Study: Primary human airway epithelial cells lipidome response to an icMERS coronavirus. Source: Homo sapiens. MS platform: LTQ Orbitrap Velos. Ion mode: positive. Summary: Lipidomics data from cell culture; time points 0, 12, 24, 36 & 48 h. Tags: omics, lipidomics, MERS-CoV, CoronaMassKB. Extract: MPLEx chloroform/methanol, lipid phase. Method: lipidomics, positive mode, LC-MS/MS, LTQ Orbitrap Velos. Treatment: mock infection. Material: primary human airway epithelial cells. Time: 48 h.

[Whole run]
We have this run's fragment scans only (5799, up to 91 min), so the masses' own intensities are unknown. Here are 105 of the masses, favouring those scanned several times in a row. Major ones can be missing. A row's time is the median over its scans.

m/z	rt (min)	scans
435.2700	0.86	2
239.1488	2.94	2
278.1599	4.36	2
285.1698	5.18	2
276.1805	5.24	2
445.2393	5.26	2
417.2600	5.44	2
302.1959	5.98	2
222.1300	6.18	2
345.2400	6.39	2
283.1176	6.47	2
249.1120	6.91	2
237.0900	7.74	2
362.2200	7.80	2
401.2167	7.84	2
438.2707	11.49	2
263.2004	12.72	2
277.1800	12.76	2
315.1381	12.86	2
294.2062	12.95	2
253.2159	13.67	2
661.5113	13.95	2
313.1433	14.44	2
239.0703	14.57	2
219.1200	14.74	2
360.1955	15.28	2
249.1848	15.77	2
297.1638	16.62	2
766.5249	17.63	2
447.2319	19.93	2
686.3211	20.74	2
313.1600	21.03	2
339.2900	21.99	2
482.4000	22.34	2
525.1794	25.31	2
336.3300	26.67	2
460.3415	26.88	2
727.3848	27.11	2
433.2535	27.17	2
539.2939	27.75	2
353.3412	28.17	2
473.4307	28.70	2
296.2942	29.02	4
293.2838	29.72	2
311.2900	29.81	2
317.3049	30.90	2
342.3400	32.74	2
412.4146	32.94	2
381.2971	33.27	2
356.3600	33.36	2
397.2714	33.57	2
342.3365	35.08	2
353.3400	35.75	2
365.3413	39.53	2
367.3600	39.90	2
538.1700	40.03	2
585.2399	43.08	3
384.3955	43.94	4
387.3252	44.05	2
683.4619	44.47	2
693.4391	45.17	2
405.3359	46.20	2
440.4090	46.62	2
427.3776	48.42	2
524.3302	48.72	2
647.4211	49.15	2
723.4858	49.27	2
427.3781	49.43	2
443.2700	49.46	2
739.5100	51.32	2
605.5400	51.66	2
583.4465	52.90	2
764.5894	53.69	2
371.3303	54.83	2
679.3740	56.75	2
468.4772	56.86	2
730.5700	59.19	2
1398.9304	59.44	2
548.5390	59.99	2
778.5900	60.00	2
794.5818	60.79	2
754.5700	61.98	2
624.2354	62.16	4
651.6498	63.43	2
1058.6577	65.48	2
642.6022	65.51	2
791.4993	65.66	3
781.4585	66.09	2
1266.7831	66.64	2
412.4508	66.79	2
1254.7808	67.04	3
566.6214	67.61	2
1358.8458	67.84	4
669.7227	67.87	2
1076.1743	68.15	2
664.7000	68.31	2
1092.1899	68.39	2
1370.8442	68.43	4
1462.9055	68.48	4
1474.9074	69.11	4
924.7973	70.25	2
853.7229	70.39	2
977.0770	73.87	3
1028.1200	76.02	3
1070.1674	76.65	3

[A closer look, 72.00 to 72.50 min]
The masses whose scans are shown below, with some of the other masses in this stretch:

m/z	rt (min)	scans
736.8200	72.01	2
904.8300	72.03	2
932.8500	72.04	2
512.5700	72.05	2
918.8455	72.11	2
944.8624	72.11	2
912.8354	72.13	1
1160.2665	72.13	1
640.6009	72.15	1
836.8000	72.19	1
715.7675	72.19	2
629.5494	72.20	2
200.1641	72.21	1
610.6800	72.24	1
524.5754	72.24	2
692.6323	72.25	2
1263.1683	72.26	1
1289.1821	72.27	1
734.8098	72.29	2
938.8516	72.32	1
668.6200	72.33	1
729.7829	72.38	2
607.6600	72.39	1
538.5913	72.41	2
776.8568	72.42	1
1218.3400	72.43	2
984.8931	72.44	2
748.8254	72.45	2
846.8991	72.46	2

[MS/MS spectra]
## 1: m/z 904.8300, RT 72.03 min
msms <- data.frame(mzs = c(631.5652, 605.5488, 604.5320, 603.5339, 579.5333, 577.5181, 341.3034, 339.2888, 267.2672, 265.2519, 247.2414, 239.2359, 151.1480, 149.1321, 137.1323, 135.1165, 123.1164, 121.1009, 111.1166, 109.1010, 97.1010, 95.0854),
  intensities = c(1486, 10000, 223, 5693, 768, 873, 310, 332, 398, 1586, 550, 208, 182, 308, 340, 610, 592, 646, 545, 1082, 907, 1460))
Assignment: Level 3: TG 54:2 | C57H106O6 | [M+NH4]+.
Annotated peaks: 95.0854: C7H11+ | 97.1010: C7H13+ | 109.1010: C8H13+ | 111.1166: C8H15+ | 121.1009: C9H13+ | 123.1164: C9H15+ | 135.1165: C10H15+ | 247.2414: C18H31+ | 265.2519: C18H33O+ | 577.5181: C37H69O4+ | 579.5333: C37H71O4+ | 603.5339: C39H71O4+ | 605.5488: C39H73O4+ | 631.5652: C41H75O4+

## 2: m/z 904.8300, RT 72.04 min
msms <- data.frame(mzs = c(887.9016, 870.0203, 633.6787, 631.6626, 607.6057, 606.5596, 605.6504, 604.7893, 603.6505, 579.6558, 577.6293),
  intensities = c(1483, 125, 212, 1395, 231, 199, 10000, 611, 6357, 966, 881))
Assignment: Composition C57H110NO6+; not identified further. This scan alone may not settle the call.

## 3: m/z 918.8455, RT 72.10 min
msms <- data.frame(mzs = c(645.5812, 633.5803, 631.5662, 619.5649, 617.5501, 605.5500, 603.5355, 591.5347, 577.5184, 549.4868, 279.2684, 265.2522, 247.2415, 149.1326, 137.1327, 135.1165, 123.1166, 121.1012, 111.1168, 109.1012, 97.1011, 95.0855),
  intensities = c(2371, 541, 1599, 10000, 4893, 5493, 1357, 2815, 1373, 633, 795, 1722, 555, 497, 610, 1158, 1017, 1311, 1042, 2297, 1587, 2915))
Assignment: Level 3: TG 55:2 | C58H108O6 | [M+NH4]+.
Annotated peaks: 95.0855: C7H11+ | 97.1011: C7H13+ | 109.1012: C8H13+ | 111.1168: C8H15+ | 121.1012: C9H13+ | 123.1166: C9H15+ | 135.1165: C10H15+ | 137.1327: C10H17+ | 149.1326: C11H17+ | 247.2415: C18H31+ | 265.2522: C18H33O+ | 279.2684: C19H35O+ | 549.4868: C35H65O4+ | 577.5184: C37H69O4+ | 591.5347: C38H71O4+ | 603.5355: C39H71O4+ | 605.5500: C39H73O4+ | 617.5501: C40H73O4+ | 619.5649: C40H75O4+ | 631.5662: C41H75O4+ | 633.5803: C41H77O4+ | 645.5812: C42H77O4+

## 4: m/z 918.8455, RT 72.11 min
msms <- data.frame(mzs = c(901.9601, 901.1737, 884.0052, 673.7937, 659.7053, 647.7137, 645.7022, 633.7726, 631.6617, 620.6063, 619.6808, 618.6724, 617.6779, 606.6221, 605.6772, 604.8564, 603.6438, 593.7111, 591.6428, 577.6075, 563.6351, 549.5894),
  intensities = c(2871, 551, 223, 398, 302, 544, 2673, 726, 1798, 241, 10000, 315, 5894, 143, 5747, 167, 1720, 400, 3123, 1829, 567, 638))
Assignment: Tentative composition C58H112NO6+.

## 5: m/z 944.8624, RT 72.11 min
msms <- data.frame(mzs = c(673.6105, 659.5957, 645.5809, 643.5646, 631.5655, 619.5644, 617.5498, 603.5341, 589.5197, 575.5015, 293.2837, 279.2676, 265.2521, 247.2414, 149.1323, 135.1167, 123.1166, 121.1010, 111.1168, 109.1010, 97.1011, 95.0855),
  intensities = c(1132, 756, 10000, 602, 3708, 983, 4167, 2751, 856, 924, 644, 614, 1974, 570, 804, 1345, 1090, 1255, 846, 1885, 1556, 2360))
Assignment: [M+NH4]+ of TG 57:3, C60H110O6 (rule-based lipid annotation). Sum composition; the individual chains are not resolved.
Annotated peaks: 95.0855: C7H11+ | 97.1011: C7H13+ | 109.1010: C8H13+ | 111.1168: C8H15+ | 121.1010: C9H13+ | 123.1166: C9H15+ | 135.1167: C10H15+ | 149.1323: C11H17+ | 247.2414: C18H31+ | 265.2521: C18H33O+ | 279.2676: C19H35O+ | 293.2837: C20H37O+ | 575.5015: C37H67O4+ | 589.5197: C38H69O4+ | 603.5341: C39H71O4+ | 617.5498: C40H73O4+ | 619.5644: C40H75O4+ | 631.5655: C41H75O4+ | 643.5646: C42H75O4+ | 645.5809: C42H77O4+ | 659.5957: C43H79O4+ | 673.6105: C44H81O4+

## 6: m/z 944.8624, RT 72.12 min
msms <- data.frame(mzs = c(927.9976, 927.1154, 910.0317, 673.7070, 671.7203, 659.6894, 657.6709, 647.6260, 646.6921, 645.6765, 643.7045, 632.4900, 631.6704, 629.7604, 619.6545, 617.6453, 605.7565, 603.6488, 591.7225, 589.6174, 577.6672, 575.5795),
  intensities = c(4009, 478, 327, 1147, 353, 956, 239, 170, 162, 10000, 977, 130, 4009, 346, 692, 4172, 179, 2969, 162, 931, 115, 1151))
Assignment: Tentative composition C60H114NO6+. Confidence 0.83. Class: Glycerolipids.

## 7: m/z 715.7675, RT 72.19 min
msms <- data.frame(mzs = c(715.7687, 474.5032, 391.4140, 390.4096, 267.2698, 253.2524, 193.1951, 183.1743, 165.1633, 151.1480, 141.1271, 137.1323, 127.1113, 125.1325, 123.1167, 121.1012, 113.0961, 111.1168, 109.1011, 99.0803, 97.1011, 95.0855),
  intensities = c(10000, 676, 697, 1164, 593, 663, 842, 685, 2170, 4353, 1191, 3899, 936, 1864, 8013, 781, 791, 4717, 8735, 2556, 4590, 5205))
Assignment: Tentative formulas, best first: C50H99O+, score 0.74. If right, neutral C50H98O, [M+H]+. Under C50H99O+: fragments: 253.2524 C17H33O+, 193.1951 C14H25+, 183.1743 C12H23O+, 165.1633 C12H21+, 151.1480 C11H19+, 141.1271 C9H17O+, 137.1323 C10H17+, 127.1113 C8H15O+, 125.1325 C9H17+, 123.1167 C9H15+, 121.1012 C9H13+, 113.0961 C7H13O+, 111.1168 C8H15+, 109.1011 C8H13+, 99.0803 C6H11O+, 97.1011 C7H13+, 95.0855 C7H11+.

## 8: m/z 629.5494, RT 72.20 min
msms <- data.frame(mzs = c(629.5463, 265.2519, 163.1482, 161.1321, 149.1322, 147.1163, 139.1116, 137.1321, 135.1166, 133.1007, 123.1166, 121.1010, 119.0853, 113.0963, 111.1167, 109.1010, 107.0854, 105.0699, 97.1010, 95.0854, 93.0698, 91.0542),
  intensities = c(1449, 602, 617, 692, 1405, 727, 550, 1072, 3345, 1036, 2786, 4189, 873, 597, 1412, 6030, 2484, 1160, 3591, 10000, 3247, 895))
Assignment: Tentative composition C41H73O4+.
Annotated peaks: 91.0542: C7H7+ | 93.0698: C7H9+ | 95.0854: C7H11+ | 97.1010: C7H13+ | 105.0699: C8H9+ | 107.0854: C8H11+ | 109.1010: C8H13+ | 111.1167: C8H15+ | 113.0963: C7H13O+ | 119.0853: C9H11+ | 121.1010: C9H13+ | 123.1166: C9H15+ | 133.1007: C10H13+ | 135.1166: C10H15+ | 137.1321: C10H17+ | 139.1116: C9H15O+ | 147.1163: C11H15+ | 149.1322: C11H17+ | 161.1321: C12H17+ | 163.1482: C12H19+ | 265.2519: C18H33O+ | 629.5463: C41H73O4+ precursor

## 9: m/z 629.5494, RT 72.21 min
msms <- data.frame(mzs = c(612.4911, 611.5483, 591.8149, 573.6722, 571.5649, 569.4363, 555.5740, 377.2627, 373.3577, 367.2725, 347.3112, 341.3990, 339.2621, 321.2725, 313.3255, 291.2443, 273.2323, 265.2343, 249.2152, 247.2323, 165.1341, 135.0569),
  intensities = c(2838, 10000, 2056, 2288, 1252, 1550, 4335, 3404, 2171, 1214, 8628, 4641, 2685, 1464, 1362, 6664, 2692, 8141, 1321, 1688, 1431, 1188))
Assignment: Composition C41H73O4+; not identified further. This scan alone may not settle the call.

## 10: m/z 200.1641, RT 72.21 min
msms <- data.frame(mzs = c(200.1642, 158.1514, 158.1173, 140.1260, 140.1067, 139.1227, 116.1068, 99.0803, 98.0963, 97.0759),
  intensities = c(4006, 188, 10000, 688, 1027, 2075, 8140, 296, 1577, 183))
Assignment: C11H22NO2+; most likely C11H21NO2 as [M+H]+. No structure assigned. Confidence 0.74.
Annotated peaks: 98.0963: C6H12N+ | 116.1068: C6H14NO+ (loss of C5H8O) | 140.1067: C8H14NO+ (loss of C3H8O) | 158.1173: C8H16NO2+ (loss of C3H6) | 200.1642: C11H22NO2+ precursor

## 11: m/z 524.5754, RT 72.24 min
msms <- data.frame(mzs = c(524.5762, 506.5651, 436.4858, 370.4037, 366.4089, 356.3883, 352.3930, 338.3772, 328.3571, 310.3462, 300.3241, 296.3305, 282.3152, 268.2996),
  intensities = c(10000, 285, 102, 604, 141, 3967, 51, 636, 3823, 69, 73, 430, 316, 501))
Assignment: Composition C35H74NO+; not identified further. Confidence 0.98. Class: Organonitrogen compounds.
Annotated peaks: 268.2996: C18H38N+ | 282.3152: C19H40N+ | 296.3305: C20H42N+ | 328.3571: C21H46NO+ | 338.3772: C23H48N+ | 356.3883: C23H50NO+ | 370.4037: C24H52NO+ | 506.5651: C35H72N+ (loss of H2O) | 524.5762: C35H74NO+ precursor

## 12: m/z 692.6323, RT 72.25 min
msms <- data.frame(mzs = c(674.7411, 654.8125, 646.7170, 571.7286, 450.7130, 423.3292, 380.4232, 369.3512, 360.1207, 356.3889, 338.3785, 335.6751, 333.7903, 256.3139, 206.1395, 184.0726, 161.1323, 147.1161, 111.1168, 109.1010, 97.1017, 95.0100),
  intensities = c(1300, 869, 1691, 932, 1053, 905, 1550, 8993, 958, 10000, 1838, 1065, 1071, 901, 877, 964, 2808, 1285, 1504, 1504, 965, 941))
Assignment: Tentative composition C47H82NO2+. Confidence 0.88. Class: Steroids and steroid derivatives.
Annotated peaks: 97.1017: C7H13+ | 109.1010: C8H13+ | 111.1168: C8H15+ | 147.1161: C11H15+ | 161.1323: C12H17+ | 338.3785: C23H48N+ | 356.3889: C23H50NO+ | 369.3512: C27H45+ | 380.4232: C26H54N+

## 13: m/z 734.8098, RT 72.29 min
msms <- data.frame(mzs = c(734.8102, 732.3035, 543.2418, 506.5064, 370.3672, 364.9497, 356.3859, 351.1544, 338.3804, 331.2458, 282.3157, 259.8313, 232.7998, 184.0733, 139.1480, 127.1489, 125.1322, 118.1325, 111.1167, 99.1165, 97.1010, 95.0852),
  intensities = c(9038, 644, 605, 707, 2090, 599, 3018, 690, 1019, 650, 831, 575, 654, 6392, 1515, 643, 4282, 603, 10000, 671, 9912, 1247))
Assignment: Low-mass fragments fit 139.1480 C10H19+, 125.1322 C9H17+, 111.1167 C8H15+, 99.1165 C7H15+, 97.1010 C7H13+, 95.0852 C7H11+.

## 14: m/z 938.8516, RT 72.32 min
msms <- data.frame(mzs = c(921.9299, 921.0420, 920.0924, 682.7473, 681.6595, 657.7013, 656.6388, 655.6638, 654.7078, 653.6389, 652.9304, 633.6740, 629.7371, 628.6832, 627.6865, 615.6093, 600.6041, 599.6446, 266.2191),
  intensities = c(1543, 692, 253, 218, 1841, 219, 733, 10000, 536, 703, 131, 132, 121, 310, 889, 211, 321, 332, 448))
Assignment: Tentative composition C61H112NO5+. Confidence 0.51.
Annotated peaks: 655.6638: C45H85NO+•

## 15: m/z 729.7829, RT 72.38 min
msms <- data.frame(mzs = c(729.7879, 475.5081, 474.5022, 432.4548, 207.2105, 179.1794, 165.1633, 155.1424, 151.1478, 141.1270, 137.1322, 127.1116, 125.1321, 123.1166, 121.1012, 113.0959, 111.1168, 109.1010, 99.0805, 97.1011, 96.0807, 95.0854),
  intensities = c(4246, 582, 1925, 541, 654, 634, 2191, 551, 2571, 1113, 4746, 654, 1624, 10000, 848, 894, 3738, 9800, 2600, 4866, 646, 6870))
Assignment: Tentative formulas, best first: C51H101O+, score 0.74. If right, neutral C51H100O, [M+H]+. Under C51H101O+: assigned product ions: 207.2105 C15H27+, 179.1794 C13H23+, 165.1633 C12H21+, 155.1424 C10H19O+, 151.1478 C11H19+, 141.1270 C9H17O+, 137.1322 C10H17+, 127.1116 C8H15O+, 125.1321 C9H17+, 123.1166 C9H15+, 121.1012 C9H13+, 113.0959 C7H13O+, 111.1168 C8H15+, 109.1010 C8H13+, 99.0805 C6H11O+, 97.1011 C7H13+, 95.0854 C7H11+.

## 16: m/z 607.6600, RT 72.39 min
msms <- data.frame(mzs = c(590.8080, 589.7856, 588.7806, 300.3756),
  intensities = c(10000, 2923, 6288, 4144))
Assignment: Likely inorganic or metal-containing ion. Confidence 0.65.

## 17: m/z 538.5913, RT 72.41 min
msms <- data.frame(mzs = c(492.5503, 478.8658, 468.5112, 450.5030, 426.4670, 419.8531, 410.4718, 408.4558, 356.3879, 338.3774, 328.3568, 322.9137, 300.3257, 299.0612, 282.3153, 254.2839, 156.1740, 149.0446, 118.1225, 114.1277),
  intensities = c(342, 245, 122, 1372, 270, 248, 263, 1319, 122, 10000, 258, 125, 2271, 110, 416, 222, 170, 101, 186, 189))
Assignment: C36H76NO+; most likely C36H75NO as [M+H]+. No structure assigned. Confidence 0.86. Class: Organonitrogen compounds.
Annotated peaks: 282.3153: C19H40N+ | 300.3257: C19H42NO+ | 338.3774: C23H48N+ | 408.4558: C28H58N+ | 450.5030: C31H64N+ (loss of C5H12O)

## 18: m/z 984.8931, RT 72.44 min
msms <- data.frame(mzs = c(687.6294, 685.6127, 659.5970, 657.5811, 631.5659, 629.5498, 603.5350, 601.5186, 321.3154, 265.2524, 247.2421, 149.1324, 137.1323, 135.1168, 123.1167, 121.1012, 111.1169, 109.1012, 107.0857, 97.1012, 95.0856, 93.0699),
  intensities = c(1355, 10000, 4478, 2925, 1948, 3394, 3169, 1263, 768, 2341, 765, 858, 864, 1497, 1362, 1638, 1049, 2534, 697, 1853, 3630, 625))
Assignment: [M+NH4]+ of TG 60:4, C63H114O6 (rule-based lipid annotation).
Annotated peaks: 93.0699: C7H9+ | 95.0856: C7H11+ | 97.1012: C7H13+ | 107.0857: C8H11+ | 109.1012: C8H13+ | 111.1169: C8H15+ | 121.1012: C9H13+ | 123.1167: C9H15+ | 135.1168: C10H15+ | 137.1323: C10H17+ | 149.1324: C11H17+ | 247.2421: C18H31+ | 265.2524: C18H33O+ | 321.3154: C22H41O+ | 601.5186: C39H69O4+ | 603.5350: C39H71O4+ | 629.5498: C41H73O4+ | 631.5659: C41H75O4+ | 657.5811: C43H77O4+ | 659.5970: C43H79O4+ | 685.6127: C45H81O4+ | 687.6294: C45H83O4+

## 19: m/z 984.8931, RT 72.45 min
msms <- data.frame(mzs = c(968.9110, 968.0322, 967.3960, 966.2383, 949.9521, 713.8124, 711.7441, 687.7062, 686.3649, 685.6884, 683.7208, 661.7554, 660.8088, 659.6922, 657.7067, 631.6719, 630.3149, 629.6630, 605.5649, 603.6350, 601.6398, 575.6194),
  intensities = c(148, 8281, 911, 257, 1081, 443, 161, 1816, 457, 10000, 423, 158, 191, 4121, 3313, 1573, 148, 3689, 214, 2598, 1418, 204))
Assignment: Composition C63H118NO6+; not identified further.

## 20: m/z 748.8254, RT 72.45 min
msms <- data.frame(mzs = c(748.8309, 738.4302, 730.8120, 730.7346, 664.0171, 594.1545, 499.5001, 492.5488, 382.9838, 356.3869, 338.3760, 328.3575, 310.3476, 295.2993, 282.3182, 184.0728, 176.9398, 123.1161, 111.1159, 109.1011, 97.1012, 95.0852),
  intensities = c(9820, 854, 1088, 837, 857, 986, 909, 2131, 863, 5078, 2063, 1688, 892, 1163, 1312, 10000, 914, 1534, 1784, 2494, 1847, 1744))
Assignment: Low-mass fragments fit 123.1161 C9H15+, 111.1159 C8H15+, 109.1011 C8H13+, 97.1012 C7H13+, 95.0852 C7H11+.

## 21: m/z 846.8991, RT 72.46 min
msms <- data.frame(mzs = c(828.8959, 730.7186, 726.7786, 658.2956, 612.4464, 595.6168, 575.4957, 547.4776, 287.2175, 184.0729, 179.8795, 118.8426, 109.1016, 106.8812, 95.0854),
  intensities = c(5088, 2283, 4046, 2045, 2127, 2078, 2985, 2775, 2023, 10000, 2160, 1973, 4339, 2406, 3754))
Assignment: Low-mass fragments fit 109.1016 C8H13+, 95.0854 C7H11+.

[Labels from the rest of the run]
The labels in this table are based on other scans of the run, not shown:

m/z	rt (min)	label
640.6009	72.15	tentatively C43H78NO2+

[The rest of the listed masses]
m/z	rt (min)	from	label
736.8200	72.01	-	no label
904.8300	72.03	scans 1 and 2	TG 54:2, C57H106O6 [M+NH4]+
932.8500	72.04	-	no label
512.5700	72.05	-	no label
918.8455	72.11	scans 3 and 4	TG 55:2, C58H108O6 [M+NH4]+
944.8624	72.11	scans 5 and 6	TG 57:3, C60H110O6 [M+NH4]+
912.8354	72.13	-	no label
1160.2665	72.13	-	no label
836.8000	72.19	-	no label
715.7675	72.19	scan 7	no label
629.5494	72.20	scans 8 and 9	tentatively C41H73O4+
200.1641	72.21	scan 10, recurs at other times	probably C11H21NO2 [M+H]+ (perhaps background, or a peak's tail)
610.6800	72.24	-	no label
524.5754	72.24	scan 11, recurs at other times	C35H74NO+ (perhaps background, or a peak's tail)
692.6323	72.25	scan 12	tentatively C47H82NO2+
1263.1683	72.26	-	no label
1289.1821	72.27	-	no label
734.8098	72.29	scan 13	no label
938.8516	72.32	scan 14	tentatively C61H112NO5+
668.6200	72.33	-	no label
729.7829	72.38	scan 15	no label
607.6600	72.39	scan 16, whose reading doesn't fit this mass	no label
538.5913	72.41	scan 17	probably C36H75NO [M+H]+
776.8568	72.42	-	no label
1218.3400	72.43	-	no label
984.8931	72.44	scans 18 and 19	TG 60:4, C63H114O6 [M+NH4]+
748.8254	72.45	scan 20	no label
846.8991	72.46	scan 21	no label